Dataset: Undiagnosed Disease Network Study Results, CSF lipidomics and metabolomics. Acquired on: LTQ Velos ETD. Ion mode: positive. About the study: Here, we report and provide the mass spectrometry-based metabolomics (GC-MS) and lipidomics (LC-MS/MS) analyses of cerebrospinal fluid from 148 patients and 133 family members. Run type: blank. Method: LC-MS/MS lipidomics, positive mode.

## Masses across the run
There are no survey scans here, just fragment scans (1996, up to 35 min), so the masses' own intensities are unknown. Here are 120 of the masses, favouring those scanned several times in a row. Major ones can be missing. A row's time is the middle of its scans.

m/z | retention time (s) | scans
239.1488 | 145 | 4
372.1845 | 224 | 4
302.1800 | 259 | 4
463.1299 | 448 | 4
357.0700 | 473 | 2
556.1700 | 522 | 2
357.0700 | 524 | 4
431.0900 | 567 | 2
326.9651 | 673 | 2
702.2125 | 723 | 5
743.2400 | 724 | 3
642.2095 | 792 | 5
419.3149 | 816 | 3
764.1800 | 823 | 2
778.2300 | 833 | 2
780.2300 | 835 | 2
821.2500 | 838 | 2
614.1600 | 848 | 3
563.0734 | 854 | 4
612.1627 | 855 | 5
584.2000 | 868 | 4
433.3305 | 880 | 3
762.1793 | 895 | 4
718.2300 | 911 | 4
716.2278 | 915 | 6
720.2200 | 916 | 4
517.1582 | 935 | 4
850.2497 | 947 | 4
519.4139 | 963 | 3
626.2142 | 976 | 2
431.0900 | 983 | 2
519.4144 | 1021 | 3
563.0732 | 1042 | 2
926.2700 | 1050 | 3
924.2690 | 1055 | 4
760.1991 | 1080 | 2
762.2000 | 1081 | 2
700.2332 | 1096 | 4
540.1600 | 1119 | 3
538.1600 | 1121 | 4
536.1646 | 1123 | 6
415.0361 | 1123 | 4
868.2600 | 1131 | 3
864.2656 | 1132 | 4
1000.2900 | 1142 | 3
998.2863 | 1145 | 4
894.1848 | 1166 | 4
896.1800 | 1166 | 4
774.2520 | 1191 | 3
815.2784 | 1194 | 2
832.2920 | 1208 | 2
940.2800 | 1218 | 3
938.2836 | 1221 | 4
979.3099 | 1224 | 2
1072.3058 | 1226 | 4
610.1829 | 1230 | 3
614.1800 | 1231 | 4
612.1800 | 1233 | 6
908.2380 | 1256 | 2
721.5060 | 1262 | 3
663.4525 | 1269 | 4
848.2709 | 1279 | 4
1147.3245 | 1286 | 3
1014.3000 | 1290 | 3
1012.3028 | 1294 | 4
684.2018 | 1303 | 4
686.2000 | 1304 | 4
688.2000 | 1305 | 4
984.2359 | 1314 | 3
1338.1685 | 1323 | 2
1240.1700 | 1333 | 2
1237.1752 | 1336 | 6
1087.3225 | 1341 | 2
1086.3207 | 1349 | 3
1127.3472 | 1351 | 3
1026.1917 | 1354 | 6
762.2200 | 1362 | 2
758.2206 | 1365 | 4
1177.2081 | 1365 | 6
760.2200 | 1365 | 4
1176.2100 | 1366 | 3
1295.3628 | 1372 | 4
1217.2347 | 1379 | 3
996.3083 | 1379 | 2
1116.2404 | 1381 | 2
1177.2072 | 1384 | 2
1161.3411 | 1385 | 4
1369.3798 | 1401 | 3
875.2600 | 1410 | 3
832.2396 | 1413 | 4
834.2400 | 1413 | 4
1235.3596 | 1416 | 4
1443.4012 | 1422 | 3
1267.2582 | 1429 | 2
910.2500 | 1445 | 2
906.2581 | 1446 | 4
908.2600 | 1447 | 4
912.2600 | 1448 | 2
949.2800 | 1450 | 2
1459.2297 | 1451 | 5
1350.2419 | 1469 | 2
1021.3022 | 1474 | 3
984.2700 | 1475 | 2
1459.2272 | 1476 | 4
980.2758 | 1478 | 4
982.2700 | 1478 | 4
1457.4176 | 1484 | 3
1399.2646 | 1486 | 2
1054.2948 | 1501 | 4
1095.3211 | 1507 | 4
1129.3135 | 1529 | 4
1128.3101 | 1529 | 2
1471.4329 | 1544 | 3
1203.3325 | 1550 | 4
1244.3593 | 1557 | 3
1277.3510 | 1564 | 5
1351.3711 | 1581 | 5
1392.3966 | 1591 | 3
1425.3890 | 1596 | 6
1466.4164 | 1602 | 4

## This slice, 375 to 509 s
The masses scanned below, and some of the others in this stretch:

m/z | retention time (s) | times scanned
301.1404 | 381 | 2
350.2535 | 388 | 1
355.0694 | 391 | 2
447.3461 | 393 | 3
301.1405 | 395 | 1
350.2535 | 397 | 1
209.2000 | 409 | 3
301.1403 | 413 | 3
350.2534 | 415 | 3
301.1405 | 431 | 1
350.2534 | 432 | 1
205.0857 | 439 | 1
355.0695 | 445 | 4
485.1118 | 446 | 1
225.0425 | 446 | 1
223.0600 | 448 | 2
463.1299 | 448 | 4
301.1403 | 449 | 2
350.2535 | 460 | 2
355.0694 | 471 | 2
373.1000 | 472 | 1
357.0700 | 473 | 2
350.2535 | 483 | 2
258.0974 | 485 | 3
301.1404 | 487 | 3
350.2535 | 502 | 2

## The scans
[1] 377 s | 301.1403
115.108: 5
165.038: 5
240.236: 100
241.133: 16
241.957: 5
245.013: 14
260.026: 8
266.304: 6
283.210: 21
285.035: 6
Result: Tentative composition C16H22NaO4+. This ion alone may not settle the call.

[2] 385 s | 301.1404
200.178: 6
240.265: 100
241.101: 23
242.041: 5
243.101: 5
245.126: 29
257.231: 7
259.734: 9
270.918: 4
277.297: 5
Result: The ion is C16H22NaO4+. This ion alone may not settle the call.

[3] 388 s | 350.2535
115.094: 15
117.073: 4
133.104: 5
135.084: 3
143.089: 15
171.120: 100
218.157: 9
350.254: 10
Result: Ranked ion formulas (unconfirmed): C21H36NOS+, score 0.45. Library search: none.

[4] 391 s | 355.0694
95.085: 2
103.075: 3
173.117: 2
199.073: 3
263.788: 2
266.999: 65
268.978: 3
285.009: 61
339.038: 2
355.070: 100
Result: Likely siloxane background ion.

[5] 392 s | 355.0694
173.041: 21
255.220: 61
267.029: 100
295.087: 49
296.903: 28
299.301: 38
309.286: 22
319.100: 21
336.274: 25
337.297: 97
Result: Likely siloxane background ion. A better scan would help confirm this.

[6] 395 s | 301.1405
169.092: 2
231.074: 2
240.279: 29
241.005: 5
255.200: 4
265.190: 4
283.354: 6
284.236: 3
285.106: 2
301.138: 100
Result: The ion is C16H22NaO4+. This ion alone may not settle the call.

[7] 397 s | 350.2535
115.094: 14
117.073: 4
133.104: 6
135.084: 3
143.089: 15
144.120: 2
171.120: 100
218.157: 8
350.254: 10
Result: Ranked ion formulas (unconfirmed): C21H36NOS+, score 0.36. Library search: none.

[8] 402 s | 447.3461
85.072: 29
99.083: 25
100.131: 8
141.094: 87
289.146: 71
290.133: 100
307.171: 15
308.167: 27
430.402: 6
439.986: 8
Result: Tentative composition C28H47O4+. Some main peaks are unassigned, so the spectrum may be mixed.

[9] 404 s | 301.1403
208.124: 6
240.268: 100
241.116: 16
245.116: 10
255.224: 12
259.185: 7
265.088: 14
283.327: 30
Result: The ion is C16H22NaO4+. This ion alone may not settle the call.

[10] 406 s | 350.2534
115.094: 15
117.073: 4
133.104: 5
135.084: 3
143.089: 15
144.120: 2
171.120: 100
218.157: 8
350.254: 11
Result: Ranked ion formulas (unconfirmed): C21H36NOS+, score 0.43. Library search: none.

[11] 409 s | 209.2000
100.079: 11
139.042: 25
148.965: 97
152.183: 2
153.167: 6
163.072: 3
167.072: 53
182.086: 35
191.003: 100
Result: Likely siloxane background ion. A better scan would help confirm this.

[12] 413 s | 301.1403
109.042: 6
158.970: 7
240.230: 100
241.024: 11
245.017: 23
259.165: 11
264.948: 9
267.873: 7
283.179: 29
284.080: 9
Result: The ion is C16H22NaO4+. This ion alone may not settle the call.

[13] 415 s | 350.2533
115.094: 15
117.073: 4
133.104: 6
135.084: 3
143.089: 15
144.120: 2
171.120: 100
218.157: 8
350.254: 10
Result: Ranked ion formulas (unconfirmed): C21H36NOS+, score 0.45. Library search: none.

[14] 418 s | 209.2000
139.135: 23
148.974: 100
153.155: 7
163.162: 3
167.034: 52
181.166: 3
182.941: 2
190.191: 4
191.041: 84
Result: Likely siloxane background ion. A better scan would help confirm this.

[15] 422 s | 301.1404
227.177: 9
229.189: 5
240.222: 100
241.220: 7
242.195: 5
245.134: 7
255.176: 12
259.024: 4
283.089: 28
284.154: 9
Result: The ion is C16H22NaO4+. This ion alone may not settle the call.

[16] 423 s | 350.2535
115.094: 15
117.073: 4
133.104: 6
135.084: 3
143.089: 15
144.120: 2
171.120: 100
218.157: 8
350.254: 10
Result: Ranked ion formulas (unconfirmed): C21H36NOS+, score 0.41. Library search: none.

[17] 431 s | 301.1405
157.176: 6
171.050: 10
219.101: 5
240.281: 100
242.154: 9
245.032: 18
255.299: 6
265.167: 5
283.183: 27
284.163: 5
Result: The ion is C16H22NaO4+. This ion alone may not settle the call.

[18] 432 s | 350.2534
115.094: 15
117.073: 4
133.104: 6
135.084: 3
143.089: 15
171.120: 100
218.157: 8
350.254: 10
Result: Ranked ion formulas (unconfirmed): C21H36NOS+, score 0.46. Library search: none.

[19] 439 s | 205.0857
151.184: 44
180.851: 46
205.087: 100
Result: Tentative composition C12H13O3+. A better scan would help confirm this.

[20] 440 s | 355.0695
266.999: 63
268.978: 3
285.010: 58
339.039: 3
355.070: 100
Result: Likely siloxane background ion.

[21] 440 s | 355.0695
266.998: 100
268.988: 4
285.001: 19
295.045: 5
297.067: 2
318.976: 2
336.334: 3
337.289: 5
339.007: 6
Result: Likely siloxane background ion. A better scan would help confirm this.

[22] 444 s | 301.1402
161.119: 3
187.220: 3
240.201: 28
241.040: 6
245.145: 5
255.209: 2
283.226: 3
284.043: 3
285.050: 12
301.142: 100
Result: The ion is C16H22NaO4+. This ion alone may not settle the call.

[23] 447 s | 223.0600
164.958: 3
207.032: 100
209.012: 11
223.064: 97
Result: Likely siloxane background ion.

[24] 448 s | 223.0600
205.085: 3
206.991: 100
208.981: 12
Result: Likely siloxane background ion. A better scan would help confirm this.

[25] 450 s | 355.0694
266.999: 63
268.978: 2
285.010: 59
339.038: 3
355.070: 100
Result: Likely siloxane background ion.

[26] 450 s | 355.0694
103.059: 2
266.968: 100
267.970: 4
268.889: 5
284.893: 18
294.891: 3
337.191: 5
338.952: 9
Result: Likely siloxane background ion. A better scan would help confirm this.

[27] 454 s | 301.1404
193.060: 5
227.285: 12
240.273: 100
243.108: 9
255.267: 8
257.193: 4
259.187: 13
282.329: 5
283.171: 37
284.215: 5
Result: Tentative composition C16H22NaO4+. A better scan would help confirm this.

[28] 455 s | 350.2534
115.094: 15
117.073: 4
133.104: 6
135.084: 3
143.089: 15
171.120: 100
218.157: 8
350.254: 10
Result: Ranked ion formulas (unconfirmed): C21H36NOS+, score 0.43. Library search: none.

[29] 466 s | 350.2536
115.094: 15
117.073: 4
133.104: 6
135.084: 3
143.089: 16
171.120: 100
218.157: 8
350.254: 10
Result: Ranked ion formulas (unconfirmed): C21H36NOS+, score 0.40. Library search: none.

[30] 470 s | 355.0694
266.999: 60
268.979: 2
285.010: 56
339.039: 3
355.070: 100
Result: Likely siloxane background ion.

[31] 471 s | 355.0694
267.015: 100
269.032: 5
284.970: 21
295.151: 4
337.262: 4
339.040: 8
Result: Likely siloxane background ion. A better scan would help confirm this.

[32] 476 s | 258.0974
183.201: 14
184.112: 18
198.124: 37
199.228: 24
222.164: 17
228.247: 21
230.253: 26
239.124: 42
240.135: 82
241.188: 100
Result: No confident formula. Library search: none.

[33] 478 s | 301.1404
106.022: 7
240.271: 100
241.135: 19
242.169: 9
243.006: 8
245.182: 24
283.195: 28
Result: The ion is C16H22NaO4+. This ion alone may not settle the call.

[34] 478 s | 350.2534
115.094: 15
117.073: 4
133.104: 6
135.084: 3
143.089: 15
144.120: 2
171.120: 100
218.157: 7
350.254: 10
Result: Ranked ion formulas (unconfirmed): C21H36NOS+, score 0.43. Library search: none.

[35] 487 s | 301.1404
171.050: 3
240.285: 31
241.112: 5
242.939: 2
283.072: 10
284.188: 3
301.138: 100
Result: The ion is C16H22NaO4+. This ion alone may not settle the call.

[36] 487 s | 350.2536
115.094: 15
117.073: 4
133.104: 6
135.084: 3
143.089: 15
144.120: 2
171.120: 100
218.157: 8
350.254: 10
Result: Ranked ion formulas (unconfirmed): C21H36NOS+, score 0.34. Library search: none.

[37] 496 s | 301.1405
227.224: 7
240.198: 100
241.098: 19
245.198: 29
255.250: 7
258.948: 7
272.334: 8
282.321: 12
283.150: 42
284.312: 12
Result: The ion is C16H22NaO4+. This ion alone may not settle the call.

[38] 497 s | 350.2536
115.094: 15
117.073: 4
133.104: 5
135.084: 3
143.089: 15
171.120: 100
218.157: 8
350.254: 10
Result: Ranked ion formulas (unconfirmed): C21H36NOS+, score 0.36. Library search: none.

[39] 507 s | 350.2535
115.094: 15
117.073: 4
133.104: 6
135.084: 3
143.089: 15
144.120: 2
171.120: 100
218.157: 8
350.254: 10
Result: Ranked ion formulas (unconfirmed): C21H36NOS+, score 0.44. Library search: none.

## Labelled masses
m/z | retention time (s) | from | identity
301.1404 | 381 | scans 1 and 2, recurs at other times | tentatively C16H22NaO4+ (perhaps background, or a peak's tail)
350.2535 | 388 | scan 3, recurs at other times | not assigned (perhaps background, or a peak's tail)
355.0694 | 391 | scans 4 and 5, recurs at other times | probably a siloxane background ion (perhaps background, or a peak's tail)
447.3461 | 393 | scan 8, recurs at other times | tentatively C28H47O4+ (the spectrum may be mixed) (perhaps background, or a peak's tail)
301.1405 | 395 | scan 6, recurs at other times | probably C16H22NaO4+ (perhaps background, or a peak's tail)
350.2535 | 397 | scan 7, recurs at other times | not assigned (perhaps background, or a peak's tail)
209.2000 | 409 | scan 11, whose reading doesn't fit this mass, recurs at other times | not assigned (perhaps background, or a peak's tail)
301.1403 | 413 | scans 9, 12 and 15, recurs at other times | probably C16H22NaO4+ (perhaps background, or a peak's tail)
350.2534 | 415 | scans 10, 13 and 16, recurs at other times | not assigned (perhaps background, or a peak's tail)
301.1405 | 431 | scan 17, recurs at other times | probably C16H22NaO4+ (perhaps background, or a peak's tail)
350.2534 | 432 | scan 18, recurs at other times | not assigned (perhaps background, or a peak's tail)
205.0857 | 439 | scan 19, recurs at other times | tentatively C12H13O3+ (perhaps background, or a peak's tail)
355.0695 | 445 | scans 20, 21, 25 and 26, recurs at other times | probably a siloxane background ion (perhaps background, or a peak's tail)
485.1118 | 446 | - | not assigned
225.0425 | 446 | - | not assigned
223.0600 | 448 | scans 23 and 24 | probably a siloxane background ion
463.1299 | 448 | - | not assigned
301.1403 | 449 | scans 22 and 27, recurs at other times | probably C16H22NaO4+ (perhaps background, or a peak's tail)
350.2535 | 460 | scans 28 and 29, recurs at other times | not assigned (perhaps background, or a peak's tail)
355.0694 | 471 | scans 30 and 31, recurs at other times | probably a siloxane background ion (perhaps background, or a peak's tail)
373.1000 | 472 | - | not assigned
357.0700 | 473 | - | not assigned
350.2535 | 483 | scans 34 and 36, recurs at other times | not assigned (perhaps background, or a peak's tail)
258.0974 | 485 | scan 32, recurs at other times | not assigned (perhaps background, or a peak's tail)
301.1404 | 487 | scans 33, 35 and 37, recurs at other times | probably C16H22NaO4+ (perhaps background, or a peak's tail)
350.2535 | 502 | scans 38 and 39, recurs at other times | not assigned (perhaps background, or a peak's tail)